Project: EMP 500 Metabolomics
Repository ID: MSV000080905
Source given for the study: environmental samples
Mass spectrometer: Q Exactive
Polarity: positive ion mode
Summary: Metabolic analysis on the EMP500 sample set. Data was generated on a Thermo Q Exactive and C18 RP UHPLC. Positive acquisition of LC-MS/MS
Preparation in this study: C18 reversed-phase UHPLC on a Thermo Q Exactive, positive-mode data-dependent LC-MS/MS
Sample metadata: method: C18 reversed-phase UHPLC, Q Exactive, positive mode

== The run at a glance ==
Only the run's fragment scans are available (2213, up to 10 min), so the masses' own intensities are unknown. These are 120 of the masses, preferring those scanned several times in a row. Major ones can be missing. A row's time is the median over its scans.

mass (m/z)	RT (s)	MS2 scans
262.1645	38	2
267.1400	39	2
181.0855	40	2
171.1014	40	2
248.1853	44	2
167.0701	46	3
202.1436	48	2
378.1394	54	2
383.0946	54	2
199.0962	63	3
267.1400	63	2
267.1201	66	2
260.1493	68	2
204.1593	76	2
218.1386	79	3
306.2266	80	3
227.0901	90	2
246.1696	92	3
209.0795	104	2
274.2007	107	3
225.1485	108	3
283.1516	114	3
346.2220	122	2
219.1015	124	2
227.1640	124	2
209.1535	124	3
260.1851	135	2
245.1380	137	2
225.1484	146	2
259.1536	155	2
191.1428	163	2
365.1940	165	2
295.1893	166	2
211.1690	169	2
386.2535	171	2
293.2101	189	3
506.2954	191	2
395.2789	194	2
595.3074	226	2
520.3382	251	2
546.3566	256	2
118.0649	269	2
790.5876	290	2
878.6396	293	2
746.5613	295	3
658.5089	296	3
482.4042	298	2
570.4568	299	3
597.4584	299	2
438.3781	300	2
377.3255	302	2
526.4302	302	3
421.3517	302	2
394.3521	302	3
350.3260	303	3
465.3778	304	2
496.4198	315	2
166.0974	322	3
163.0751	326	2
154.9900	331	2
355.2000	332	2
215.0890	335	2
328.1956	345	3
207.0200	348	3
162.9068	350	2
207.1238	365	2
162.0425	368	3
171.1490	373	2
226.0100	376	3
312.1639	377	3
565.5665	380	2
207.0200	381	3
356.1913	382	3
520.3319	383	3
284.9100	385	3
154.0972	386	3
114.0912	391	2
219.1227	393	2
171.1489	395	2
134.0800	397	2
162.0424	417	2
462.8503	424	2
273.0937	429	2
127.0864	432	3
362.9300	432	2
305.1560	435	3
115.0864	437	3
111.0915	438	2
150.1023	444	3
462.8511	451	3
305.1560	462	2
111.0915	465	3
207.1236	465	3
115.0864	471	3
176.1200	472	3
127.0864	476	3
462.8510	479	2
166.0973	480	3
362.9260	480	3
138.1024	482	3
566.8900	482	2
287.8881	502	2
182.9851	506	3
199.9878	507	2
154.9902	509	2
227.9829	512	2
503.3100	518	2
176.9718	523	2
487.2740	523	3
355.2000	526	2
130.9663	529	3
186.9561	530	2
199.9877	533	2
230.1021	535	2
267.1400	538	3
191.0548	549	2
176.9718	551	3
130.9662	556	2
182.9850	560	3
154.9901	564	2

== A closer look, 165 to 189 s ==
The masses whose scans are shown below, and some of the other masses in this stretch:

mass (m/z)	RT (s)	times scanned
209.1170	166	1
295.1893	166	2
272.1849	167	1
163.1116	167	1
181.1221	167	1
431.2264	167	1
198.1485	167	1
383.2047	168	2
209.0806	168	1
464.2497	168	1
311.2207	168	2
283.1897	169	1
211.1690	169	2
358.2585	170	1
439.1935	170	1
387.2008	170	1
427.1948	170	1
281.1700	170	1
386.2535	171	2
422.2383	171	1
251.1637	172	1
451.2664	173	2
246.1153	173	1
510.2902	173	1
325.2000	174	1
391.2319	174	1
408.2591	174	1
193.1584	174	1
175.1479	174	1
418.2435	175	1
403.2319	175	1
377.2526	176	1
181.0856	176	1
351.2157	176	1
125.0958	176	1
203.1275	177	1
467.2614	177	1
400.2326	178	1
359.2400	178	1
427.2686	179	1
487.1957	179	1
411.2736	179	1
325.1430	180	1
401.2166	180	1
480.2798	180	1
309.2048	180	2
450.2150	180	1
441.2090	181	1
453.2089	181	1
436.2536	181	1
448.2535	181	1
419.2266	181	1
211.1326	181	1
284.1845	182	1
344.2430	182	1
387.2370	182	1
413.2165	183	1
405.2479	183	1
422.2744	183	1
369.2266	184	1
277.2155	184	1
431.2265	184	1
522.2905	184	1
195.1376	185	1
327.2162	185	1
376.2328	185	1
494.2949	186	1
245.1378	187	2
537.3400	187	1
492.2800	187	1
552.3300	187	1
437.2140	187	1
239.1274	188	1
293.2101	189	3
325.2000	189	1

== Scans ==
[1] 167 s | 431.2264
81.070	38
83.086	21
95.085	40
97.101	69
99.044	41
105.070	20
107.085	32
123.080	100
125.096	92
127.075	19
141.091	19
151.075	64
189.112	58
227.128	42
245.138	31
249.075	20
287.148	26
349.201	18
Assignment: Tentative composition C21H35O9+.
Peaks:
- 81.070 C6H9+
- 83.086 C6H11+
- 95.085 C7H11+
- 97.101 C7H13+
- 99.044 C5H7O2+
- 105.070 C8H9+
- 107.085 C8H11+
- 123.080 C8H11O+
- 125.096 C8H13O+
- 127.075 C7H11O2+
- 141.091 C8H13O2+
- 151.075 C9H11O2+
- 189.112 C9H17O4+
- 227.128 C12H19O4+
- 245.138 C12H21O5+
- 287.148 C14H23O6+
- 349.201 C20H29O5+

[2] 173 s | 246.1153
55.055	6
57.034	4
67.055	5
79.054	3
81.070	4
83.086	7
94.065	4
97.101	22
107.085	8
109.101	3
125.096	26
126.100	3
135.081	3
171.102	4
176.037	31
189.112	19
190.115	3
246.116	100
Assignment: Tentative composition C11H20NO3S+.
Peaks:
- 55.055 C4H7+
- 57.034 C3H5O+
- 67.055 C5H7+
- 79.054 C6H7+
- 81.070 C6H9+
- 83.086 C6H11+
- 94.065 C6H8N+
- 97.101 C7H13+
- 107.085 C8H11+
- 109.101 C8H13+
- 125.096 C8H13O+
- 135.081 C9H11O+
- 171.102 C9H15O3+ (loss of C2H5NS)
- 176.037 C6H10NO3S+ (loss of C5H10)
- 246.116 C11H20NO3S+ precursor

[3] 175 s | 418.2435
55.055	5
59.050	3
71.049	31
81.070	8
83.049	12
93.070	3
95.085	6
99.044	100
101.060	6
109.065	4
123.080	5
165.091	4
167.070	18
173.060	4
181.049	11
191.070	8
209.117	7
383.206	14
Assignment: Ion C20H36NO8+, likely [M+NH4]+ of C20H32O8; structure open.
Peaks:
- 55.055 C4H7+
- 71.049 C4H7O+
- 81.070 C6H9+
- 83.049 C5H7O+
- 95.085 C7H11+
- 99.044 C5H7O2+
- 101.060 C5H9O2+
- 123.080 C8H11O+
- 167.070 C9H11O3+
- 173.060 C11H9O2+
- 181.049 C9H9O4+
- 191.070 C11H11O3+
- 209.117 C12H17O3+
- 383.206 C20H31O7+ (loss of H2O + NH3)

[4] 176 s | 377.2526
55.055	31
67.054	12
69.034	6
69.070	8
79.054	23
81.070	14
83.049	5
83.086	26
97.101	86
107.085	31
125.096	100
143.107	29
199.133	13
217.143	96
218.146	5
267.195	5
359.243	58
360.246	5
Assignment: Tentative composition C19H37O7+.
Peaks:
- 55.055 C4H7+
- 67.054 C5H7+
- 69.034 C4H5O+
- 69.070 C5H9+
- 79.054 C6H7+
- 81.070 C6H9+
- 83.049 C5H7O+
- 83.086 C6H11+
- 97.101 C7H13+
- 107.085 C8H11+
- 125.096 C8H13O+
- 143.107 C8H15O2+
- 199.133 C11H19O3+
- 217.143 C11H21O4+
- 267.195 C16H27O3+
- 359.243 C19H35O6+ (loss of H2O)

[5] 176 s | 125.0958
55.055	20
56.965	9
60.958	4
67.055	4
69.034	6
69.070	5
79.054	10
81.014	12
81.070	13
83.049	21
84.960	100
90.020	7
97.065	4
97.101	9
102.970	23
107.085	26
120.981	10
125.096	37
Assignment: Tentative composition C8H13O+. Possibly formed in the source.

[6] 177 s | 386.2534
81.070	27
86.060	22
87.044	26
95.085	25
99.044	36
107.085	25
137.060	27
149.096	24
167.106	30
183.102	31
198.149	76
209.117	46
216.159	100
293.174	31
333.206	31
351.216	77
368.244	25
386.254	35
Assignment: The ion is C20H36NO6+. This scan alone may not settle the call.
Peaks:
- 81.070 C6H9+
- 87.044 C4H7O2+
- 95.085 C7H11+
- 99.044 C5H7O2+
- 107.085 C8H11+
- 137.060 C8H9O2+
- 149.096 C10H13O+
- 167.106 C10H15O2+
- 183.102 C10H15O3+
- 198.149 C11H20NO2+
- 209.117 C12H17O3+
- 216.159 C11H22NO3+
- 293.174 C17H25O4+
- 333.206 C20H29O4+ (loss of 2 H2O + NH3)
- 351.216 C20H31O5+ (loss of H2O + NH3)
- 368.244 C20H34NO5+ (loss of H2O)
- 386.254 C20H36NO6+ precursor

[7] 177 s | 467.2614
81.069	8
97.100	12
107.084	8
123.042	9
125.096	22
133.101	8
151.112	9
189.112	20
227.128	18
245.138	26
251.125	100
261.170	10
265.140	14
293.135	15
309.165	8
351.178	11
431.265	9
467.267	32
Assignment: Tentative composition C23H40NaO8+. The call may need more than this one scan.
Peaks:
- 123.042 C5H8NaO2+
- 125.096 C8H13O+
- 133.101 C10H13+
- 151.112 C10H15O+
- 189.112 C9H17O4+
- 227.128 C12H19O4+
- 245.138 C12H21O5+
- 251.125 C12H20NaO4+
- 261.170 C13H25O5+
- 265.140 C13H22NaO4+
- 293.135 C14H22NaO5+
- 351.178 C17H28NaO6+
- 431.265 C22H39O8+ (loss of CHNa)

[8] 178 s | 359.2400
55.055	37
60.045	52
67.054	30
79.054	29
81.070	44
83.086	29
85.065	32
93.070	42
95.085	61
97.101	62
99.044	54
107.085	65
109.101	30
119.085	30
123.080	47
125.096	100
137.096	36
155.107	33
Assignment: Tentative composition C19H35O6+.
Peaks:
- 55.055 C4H7+
- 67.054 C5H7+
- 79.054 C6H7+
- 81.070 C6H9+
- 83.086 C6H11+
- 85.065 C5H9O+
- 93.070 C7H9+
- 95.085 C7H11+
- 97.101 C7H13+
- 99.044 C5H7O2+
- 107.085 C8H11+
- 109.101 C8H13+
- 119.085 C9H11+
- 123.080 C8H11O+
- 125.096 C8H13O+
- 137.096 C9H13O+
- 155.107 C9H15O2+

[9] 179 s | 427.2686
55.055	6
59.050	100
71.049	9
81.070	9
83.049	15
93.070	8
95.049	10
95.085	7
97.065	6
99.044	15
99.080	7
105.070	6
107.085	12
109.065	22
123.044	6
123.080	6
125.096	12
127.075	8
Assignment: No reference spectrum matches. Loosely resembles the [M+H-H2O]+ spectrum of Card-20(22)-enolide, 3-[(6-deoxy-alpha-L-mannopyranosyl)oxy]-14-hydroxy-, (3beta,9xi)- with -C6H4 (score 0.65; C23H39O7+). Candidate ion formulas, none certain: C23H39O7+, score 0.85. If C23H39O7+: fragments: 127.075 C7H11O2+, 125.096 C8H13O+, 123.080 C8H11O+, 123.044 C7H7O2+, 109.065 C7H9O+, 107.085 C8H11+, 105.070 C8H9+, 99.080 C6H11O+, 99.044 C5H7O2+, 97.065 C6H9O+, 95.085 C7H11+, 95.049 C6H7O+, 93.070 C7H9+, 83.049 C5H7O+, 81.070 C6H9+, 71.049 C4H7O+, 59.050 C3H7O+, 55.055 C4H7+.

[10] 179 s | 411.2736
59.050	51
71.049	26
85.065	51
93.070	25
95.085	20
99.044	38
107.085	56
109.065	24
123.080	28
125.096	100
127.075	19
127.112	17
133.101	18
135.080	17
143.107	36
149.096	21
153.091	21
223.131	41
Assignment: Ion C23H39O6+, likely [M+H]+ of C23H38O6; structure open.
Peaks:
- 59.050 C3H7O+
- 71.049 C4H7O+
- 85.065 C5H9O+
- 93.070 C7H9+
- 95.085 C7H11+
- 99.044 C5H7O2+
- 107.085 C8H11+
- 109.065 C7H9O+
- 123.080 C8H11O+
- 125.096 C8H13O+
- 127.075 C7H11O2+
- 127.112 C8H15O+
- 133.101 C10H13+
- 135.080 C9H11O+
- 143.107 C8H15O2+
- 149.096 C10H13O+
- 153.091 C9H13O2+

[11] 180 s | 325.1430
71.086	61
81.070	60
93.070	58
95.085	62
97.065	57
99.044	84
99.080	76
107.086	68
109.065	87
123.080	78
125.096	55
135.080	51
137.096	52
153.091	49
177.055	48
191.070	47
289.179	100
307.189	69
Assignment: Tentative composition C20H21O4+. This scan alone may not settle the call.
Peaks:
- 71.086 C5H11+
- 81.070 C6H9+
- 93.070 C7H9+
- 95.085 C7H11+
- 97.065 C6H9O+
- 99.044 C5H7O2+
- 99.080 C6H11O+
- 107.086 C8H11+
- 109.065 C7H9O+
- 123.080 C8H11O+
- 125.096 C8H13O+
- 135.080 C9H11O+
- 137.096 C9H13O+
- 153.091 C9H13O2+
- 177.055 C10H9O3+
- 191.070 C11H11O3+

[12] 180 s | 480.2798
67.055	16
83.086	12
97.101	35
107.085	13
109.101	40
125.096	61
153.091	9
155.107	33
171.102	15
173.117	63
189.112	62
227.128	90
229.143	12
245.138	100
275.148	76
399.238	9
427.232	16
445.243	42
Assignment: Tentative composition C22H42NO10+.
Peaks:
- 67.055 C5H7+
- 83.086 C6H11+
- 97.101 C7H13+
- 107.085 C8H11+
- 109.101 C8H13+
- 125.096 C8H13O+
- 153.091 C9H13O2+
- 155.107 C9H15O2+
- 171.102 C9H15O3+
- 173.117 C9H17O3+
- 189.112 C9H17O4+
- 227.128 C12H19O4+
- 229.143 C12H21O4+
- 245.138 C12H21O5+
- 275.148 C13H23O6+
- 399.238 C21H35O7+
- 427.232 C22H35O8+ (loss of 2 H2O + NH3)
- 445.243 C22H37O9+ (loss of H2O + NH3)

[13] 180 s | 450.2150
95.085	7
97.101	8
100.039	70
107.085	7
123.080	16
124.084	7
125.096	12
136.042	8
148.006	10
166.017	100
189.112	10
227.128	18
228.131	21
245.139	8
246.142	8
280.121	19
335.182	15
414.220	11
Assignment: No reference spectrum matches. No confident formula. Low-mass fragments fit 125.096 C8H13O+, 123.080 C8H11O+, 107.085 C8H11+, 100.039 C4H6NO2+, 97.101 C7H13+, 95.085 C7H11+.

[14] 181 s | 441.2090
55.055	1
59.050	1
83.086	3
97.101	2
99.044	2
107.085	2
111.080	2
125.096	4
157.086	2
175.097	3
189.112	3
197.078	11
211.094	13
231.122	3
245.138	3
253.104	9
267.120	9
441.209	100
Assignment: Tentative composition C20H34NaO9+.
Peaks:
- 55.055 C4H7+
- 59.050 C3H7O+
- 83.086 C6H11+
- 97.101 C7H13+
- 99.044 C5H7O2+
- 107.085 C8H11+
- 111.080 C7H11O+
- 125.096 C8H13O+
- 157.086 C8H13O3+
- 175.097 C8H15O4+
- 189.112 C9H17O4+
- 197.078 C8H14NaO4+
- 211.094 C9H16NaO4+
- 231.122 C11H19O5+
- 245.138 C12H21O5+
- 253.104 C11H18NaO5+
- 267.120 C12H20NaO5+
- 441.209 C20H34NaO9+ precursor

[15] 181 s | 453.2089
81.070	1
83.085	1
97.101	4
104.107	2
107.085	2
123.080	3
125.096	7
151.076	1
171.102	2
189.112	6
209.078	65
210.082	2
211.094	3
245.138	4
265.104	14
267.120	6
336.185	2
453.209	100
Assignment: Ion C21H34NaO9+, likely [M+Na]+ of C21H34O9; structure open.
Peaks:
- 97.101 C7H13+
- 123.080 C8H11O+
- 125.096 C8H13O+
- 189.112 C9H17O4+
- 209.078 C9H14NaO4+
- 211.094 C9H16NaO4+
- 245.138 C12H21O5+
- 265.104 C12H18NaO5+
- 267.120 C12H20NaO5+
- 453.209 C21H34NaO9+ precursor

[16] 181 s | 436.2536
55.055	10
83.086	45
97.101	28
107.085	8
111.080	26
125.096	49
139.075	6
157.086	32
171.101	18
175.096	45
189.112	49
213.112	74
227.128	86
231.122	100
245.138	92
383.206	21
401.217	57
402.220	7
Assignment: Tentative composition C20H38NO9+.
Peaks:
- 55.055 C4H7+
- 83.086 C6H11+
- 97.101 C7H13+
- 107.085 C8H11+
- 111.080 C7H11O+
- 125.096 C8H13O+
- 139.075 C8H11O2+
- 157.086 C8H13O3+
- 171.101 C9H15O3+
- 175.096 C8H15O4+
- 189.112 C9H17O4+
- 213.112 C11H17O4+
- 227.128 C12H19O4+
- 231.122 C11H19O5+
- 245.138 C12H21O5+
- 383.206 C20H31O7+ (loss of 2 H2O + NH3)
- 401.217 C20H33O8+ (loss of H2O + NH3)

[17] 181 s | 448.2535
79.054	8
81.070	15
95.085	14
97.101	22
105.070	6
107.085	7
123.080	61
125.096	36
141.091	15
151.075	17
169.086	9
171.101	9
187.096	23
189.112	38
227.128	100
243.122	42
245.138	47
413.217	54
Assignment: Appears at about the same time as scan 15, and the two masses fit one molecule, C21H34O9, as [M+Na]+ there and [M+NH4]+ here. That would make the ion C21H38NO9+.
Peaks:
- 79.054 C6H7+
- 81.070 C6H9+
- 95.085 C7H11+
- 97.101 C7H13+
- 105.070 C8H9+
- 107.085 C8H11+
- 123.080 C8H11O+
- 125.096 C8H13O+
- 141.091 C8H13O2+
- 151.075 C9H11O2+
- 169.086 C9H13O3+
- 171.101 C9H15O3+
- 187.096 C9H15O4+
- 189.112 C9H17O4+
- 227.128 C12H19O4+
- 243.122 C12H19O5+
- 245.138 C12H21O5+
- 413.217 C21H33O8+ (loss of H2O + NH3)

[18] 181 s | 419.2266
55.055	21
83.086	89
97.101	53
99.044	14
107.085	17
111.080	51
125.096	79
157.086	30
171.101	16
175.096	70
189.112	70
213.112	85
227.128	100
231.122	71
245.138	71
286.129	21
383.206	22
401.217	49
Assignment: Tentative composition C20H35O9+.
Peaks:
- 55.055 C4H7+
- 83.086 C6H11+
- 97.101 C7H13+
- 99.044 C5H7O2+
- 107.085 C8H11+
- 111.080 C7H11O+
- 125.096 C8H13O+
- 157.086 C8H13O3+
- 171.101 C9H15O3+
- 175.096 C8H15O4+
- 189.112 C9H17O4+
- 213.112 C11H17O4+
- 227.128 C12H19O4+
- 231.122 C11H19O5+
- 245.138 C12H21O5+
- 383.206 C20H31O7+ (loss of 2 H2O)
- 401.217 C20H33O8+ (loss of H2O)

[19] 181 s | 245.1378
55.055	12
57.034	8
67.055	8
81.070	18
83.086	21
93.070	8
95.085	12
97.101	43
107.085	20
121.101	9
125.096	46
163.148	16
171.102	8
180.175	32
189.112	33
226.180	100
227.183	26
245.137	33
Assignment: Tentative composition C12H21O5+.
Peaks:
- 55.055 C4H7+
- 57.034 C3H5O+
- 67.055 C5H7+
- 81.070 C6H9+
- 83.086 C6H11+
- 93.070 C7H9+
- 95.085 C7H11+
- 97.101 C7H13+
- 107.085 C8H11+
- 121.101 C9H13+
- 125.096 C8H13O+
- 171.102 C9H15O3+ (loss of C3H6O2)
- 189.112 C9H17O4+ (loss of C3H4O)
- 245.137 C12H21O5+ precursor

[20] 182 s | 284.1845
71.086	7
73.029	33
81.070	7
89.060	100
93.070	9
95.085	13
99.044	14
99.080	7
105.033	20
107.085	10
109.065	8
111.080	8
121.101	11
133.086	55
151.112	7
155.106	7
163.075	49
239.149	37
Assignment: Tentative composition C15H26NO4+. This scan alone may not settle the call.
Peaks:
- 71.086 C5H11+
- 73.029 C3H5O2+
- 81.070 C6H9+
- 93.070 C7H9+
- 95.085 C7H11+
- 99.044 C5H7O2+
- 99.080 C6H11O+
- 105.033 C7H5O+
- 107.085 C8H11+
- 109.065 C7H9O+
- 111.080 C7H11O+
- 121.101 C9H13+
- 151.112 C10H15O+
- 155.106 C9H15O2+

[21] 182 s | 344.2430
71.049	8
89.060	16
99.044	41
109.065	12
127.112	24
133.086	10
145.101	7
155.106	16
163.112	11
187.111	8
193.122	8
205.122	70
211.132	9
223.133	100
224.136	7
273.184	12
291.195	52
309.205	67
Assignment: Ion C18H34NO5+, likely [M+NH4]+ of C18H30O5; structure open.
Peaks:
- 71.049 C4H7O+
- 99.044 C5H7O2+
- 109.065 C7H9O+
- 127.112 C8H15O+
- 145.101 C11H13+
- 155.106 C9H15O2+
- 163.112 C11H15O+
- 187.111 C13H15O+
- 211.132 C12H19O3+
- 273.184 C18H25O2+
- 291.195 C18H27O3+ (loss of 2 H2O + NH3)
- 309.205 C18H29O4+ (loss of H2O + NH3)

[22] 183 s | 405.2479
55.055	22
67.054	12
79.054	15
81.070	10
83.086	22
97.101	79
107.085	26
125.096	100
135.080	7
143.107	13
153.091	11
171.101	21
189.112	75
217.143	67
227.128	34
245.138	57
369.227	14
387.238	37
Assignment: Tentative composition C20H37O8+.
Peaks:
- 55.055 C4H7+
- 67.054 C5H7+
- 79.054 C6H7+
- 81.070 C6H9+
- 83.086 C6H11+
- 97.101 C7H13+
- 107.085 C8H11+
- 125.096 C8H13O+
- 135.080 C9H11O+
- 143.107 C8H15O2+
- 153.091 C9H13O2+
- 171.101 C9H15O3+
- 189.112 C9H17O4+
- 217.143 C11H21O4+
- 227.128 C12H19O4+
- 245.138 C12H21O5+
- 369.227 C20H33O6+ (loss of 2 H2O)
- 387.238 C20H35O7+ (loss of H2O)

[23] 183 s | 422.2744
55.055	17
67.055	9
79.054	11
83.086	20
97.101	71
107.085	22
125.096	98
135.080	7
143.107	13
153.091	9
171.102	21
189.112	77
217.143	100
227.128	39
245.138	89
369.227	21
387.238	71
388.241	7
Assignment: Tentative composition C20H40NO8+.
Peaks:
- 55.055 C4H7+
- 67.055 C5H7+
- 79.054 C6H7+
- 83.086 C6H11+
- 97.101 C7H13+
- 107.085 C8H11+
- 125.096 C8H13O+
- 135.080 C9H11O+
- 143.107 C8H15O2+
- 153.091 C9H13O2+
- 171.102 C9H15O3+
- 189.112 C9H17O4+
- 217.143 C11H21O4+
- 227.128 C12H19O4+
- 245.138 C12H21O5+
- 369.227 C20H33O6+ (loss of 2 H2O + NH3)
- 387.238 C20H35O7+ (loss of H2O + NH3)

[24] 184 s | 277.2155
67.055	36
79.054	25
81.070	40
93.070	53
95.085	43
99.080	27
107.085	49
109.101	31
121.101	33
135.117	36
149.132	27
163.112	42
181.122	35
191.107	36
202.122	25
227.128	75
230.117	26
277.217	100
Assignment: The ion is C18H29O2+.
Peaks:
- 67.055 C5H7+
- 79.054 C6H7+
- 81.070 C6H9+
- 93.070 C7H9+
- 95.085 C7H11+
- 99.080 C6H11O+
- 107.085 C8H11+
- 109.101 C8H13+
- 121.101 C9H13+
- 135.117 C10H15+
- 149.132 C11H17+
- 163.112 C11H15O+
- 181.122 C11H17O2+ (loss of C7H12)
- 191.107 C12H15O2+ (loss of C6H14)
- 277.217 C18H29O2+ precursor

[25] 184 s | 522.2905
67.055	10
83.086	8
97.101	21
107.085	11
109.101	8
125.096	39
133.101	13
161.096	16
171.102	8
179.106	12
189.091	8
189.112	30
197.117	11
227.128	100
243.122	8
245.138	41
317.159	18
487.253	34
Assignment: Tentative composition C24H44NO11+.
Peaks:
- 67.055 C5H7+
- 83.086 C6H11+
- 97.101 C7H13+
- 107.085 C8H11+
- 109.101 C8H13+
- 125.096 C8H13O+
- 133.101 C10H13+
- 161.096 C11H13O+
- 171.102 C9H15O3+
- 179.106 C11H15O2+
- 189.091 C12H13O2+
- 189.112 C9H17O4+
- 197.117 C11H17O3+
- 227.128 C12H19O4+
- 243.122 C12H19O5+
- 245.138 C12H21O5+
- 317.159 C15H25O7+
- 487.253 C24H39O10+ (loss of H2O + NH3)

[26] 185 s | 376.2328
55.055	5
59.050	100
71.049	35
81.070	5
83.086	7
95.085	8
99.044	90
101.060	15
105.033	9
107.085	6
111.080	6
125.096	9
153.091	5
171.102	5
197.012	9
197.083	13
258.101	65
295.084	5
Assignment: Ion C18H34NO7+, likely [M+NH4]+ of C18H30O7; structure open. This scan alone may not settle the call.
Peaks:
- 55.055 C4H7+
- 59.050 C3H7O+
- 71.049 C4H7O+
- 81.070 C6H9+
- 83.086 C6H11+
- 95.085 C7H11+
- 99.044 C5H7O2+
- 101.060 C5H9O2+
- 105.033 C7H5O+
- 107.085 C8H11+
- 111.080 C7H11O+
- 125.096 C8H13O+
- 153.091 C9H13O2+
- 171.102 C9H15O3+
- 197.083 C13H11NO+•

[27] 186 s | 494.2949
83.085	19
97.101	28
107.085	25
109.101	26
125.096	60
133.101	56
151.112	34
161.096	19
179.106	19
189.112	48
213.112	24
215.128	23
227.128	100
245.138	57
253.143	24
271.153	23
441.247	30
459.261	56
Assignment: Tentative composition C23H44NO10+.
Peaks:
- 83.085 C6H11+
- 97.101 C7H13+
- 107.085 C8H11+
- 109.101 C8H13+
- 125.096 C8H13O+
- 133.101 C10H13+
- 151.112 C10H15O+
- 161.096 C11H13O+
- 179.106 C11H15O2+
- 189.112 C9H17O4+
- 213.112 C11H17O4+
- 215.128 C11H19O4+
- 227.128 C12H19O4+
- 245.138 C12H21O5+
- 253.143 C14H21O4+
- 271.153 C14H23O5+
- 441.247 C23H37O8+ (loss of 2 H2O + NH3)

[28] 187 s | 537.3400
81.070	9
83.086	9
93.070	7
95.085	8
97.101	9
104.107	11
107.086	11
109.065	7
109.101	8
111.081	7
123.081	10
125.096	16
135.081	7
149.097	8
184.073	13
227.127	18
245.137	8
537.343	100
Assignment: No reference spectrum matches. No confident formula. Low-mass fragments fit 149.097 C10H13O+, 135.081 C9H11O+, 125.096 C8H13O+, 123.081 C8H11O+, 111.081 C7H11O+, 109.101 C8H13+, 109.065 C7H9O+, 107.086 C8H11+, 104.107 C5H14NO+, 97.101 C7H13+, 95.085 C7H11+, 93.070 C7H9+, 83.086 C6H11+, 81.070 C6H9+.

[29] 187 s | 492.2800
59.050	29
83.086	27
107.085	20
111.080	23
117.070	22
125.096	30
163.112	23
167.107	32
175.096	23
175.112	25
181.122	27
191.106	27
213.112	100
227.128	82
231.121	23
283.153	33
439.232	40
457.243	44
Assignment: Tentative composition C23H42NO10+.
Peaks:
- 59.050 C3H7O+
- 83.086 C6H11+
- 107.085 C8H11+
- 111.080 C7H11O+
- 117.070 C9H9+
- 125.096 C8H13O+
- 163.112 C11H15O+
- 167.107 C10H15O2+
- 175.096 C8H15O4+
- 175.112 C12H15O+
- 181.122 C11H17O2+
- 191.106 C12H15O2+
- 213.112 C11H17O4+
- 227.128 C12H19O4+
- 283.153 C15H23O5+
- 439.232 C23H35O8+ (loss of 2 H2O + NH3)
- 457.243 C23H37O9+ (loss of H2O + NH3)

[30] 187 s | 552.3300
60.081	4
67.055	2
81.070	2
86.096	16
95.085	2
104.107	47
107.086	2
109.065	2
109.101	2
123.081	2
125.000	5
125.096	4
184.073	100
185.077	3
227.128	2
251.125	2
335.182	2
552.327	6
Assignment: A weak lead: PC 18:1;O, C26H50NO9P, [M+H]+.
Peaks:
- 86.096 C5H12N+
- 104.107 C5H14NO+
- 125.000 C2H6O4P+
- 184.073 C5H15NO4P+
- 552.327 C26H51NO9P+ precursor

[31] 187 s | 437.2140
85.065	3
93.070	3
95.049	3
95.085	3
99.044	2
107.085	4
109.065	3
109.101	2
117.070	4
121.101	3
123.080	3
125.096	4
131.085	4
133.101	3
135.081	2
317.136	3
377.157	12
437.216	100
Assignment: Ion C21H34NaO8+, likely [M+Na]+ of C21H34O8; structure open.
Peaks:
- 85.065 C5H9O+
- 93.070 C7H9+
- 95.049 C6H7O+
- 95.085 C7H11+
- 99.044 C5H7O2+
- 107.085 C8H11+
- 109.065 C7H9O+
- 109.101 C8H13+
- 117.070 C9H9+
- 121.101 C9H13+
- 123.080 C8H11O+
- 125.096 C8H13O+
- 131.085 C10H11+
- 133.101 C10H13+
- 135.081 C9H11O+
- 317.136 C16H22NaO5+
- 377.157 C18H26NaO7+ (loss of C3H8O)
- 437.216 C21H34NaO8+ precursor

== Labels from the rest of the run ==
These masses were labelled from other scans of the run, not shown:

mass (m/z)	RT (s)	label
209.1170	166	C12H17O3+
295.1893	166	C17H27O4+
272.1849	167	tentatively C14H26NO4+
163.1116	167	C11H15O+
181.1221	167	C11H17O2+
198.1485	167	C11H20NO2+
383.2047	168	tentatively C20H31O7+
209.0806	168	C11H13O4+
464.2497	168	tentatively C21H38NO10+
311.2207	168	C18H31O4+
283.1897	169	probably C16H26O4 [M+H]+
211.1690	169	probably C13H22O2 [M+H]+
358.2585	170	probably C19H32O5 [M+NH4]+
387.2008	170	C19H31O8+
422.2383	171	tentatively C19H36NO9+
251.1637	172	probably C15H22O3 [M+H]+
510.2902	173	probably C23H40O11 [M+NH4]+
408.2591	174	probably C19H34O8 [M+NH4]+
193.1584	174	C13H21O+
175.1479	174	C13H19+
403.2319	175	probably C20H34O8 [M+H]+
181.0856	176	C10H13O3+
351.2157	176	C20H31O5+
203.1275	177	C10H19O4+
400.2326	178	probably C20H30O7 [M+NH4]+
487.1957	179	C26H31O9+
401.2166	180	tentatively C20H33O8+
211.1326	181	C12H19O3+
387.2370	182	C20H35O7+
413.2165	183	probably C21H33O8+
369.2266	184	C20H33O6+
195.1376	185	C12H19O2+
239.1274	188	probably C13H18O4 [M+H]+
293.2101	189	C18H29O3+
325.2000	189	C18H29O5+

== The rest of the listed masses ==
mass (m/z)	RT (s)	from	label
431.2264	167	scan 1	tentatively C21H35O9+
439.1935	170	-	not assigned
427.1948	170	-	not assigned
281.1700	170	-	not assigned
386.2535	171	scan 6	probably C20H36NO6+
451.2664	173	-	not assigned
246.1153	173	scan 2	tentatively C11H20NO3S+
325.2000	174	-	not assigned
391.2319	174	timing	probably [M+H]+ of the molecule that gives 408.2591 (C19H34O8)
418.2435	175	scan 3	probably C20H32O8 [M+NH4]+
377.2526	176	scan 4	tentatively C19H37O7+
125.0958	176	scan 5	tentatively C8H13O+
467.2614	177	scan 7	tentatively C23H40NaO8+
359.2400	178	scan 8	tentatively C19H35O6+
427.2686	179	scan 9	not assigned
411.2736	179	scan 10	probably C23H38O6 [M+H]+
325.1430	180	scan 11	tentatively C20H21O4+
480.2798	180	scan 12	tentatively C22H42NO10+
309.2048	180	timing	probably [M+H-H2O]+ of the molecule that gives 344.2430 (C18H30O5)
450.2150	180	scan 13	not assigned
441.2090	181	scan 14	tentatively C20H34NaO9+
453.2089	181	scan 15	probably C21H34O9 [M+Na]+
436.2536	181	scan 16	tentatively C20H38NO9+
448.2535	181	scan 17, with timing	probably [M+NH4]+ of the molecule that gives 453.2089 (C21H34O9)
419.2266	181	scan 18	tentatively C20H35O9+
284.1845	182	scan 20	tentatively C15H26NO4+
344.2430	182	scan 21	probably C18H30O5 [M+NH4]+
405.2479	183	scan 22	tentatively C20H37O8+
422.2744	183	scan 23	tentatively C20H40NO8+
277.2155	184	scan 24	C18H29O2+
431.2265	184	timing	probably [M+H]+ of the molecule that gives 453.2089 (C21H34O9)
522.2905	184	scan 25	tentatively C24H44NO11+
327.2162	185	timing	probably [M+H]+ of the molecule that gives 344.2430 (C18H30O5)
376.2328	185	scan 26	probably C18H30O7 [M+NH4]+
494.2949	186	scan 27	tentatively C23H44NO10+
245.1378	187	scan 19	tentatively C12H21O5+
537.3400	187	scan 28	not assigned
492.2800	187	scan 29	tentatively C23H42NO10+
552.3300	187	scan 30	tentatively PC 18:1;O, C26H50NO9P [M+H]+
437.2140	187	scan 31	probably C21H34O8 [M+Na]+

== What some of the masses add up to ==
- At 174 s, 2 masses probably come from one molecule, C19H34O8: 408.2591 [M+NH4]+ and 391.2319 [M+H]+.
- At 181 s, 3 masses probably come from one molecule, C21H34O9: 453.2089 [M+Na]+, 431.2265 [M+H]+ and 448.2535 [M+NH4]+.
- At 182 s, 3 masses probably come from one molecule, C18H30O5: 344.2430 [M+NH4]+, 327.2162 [M+H]+ and 309.2048 [M+H-H2O]+.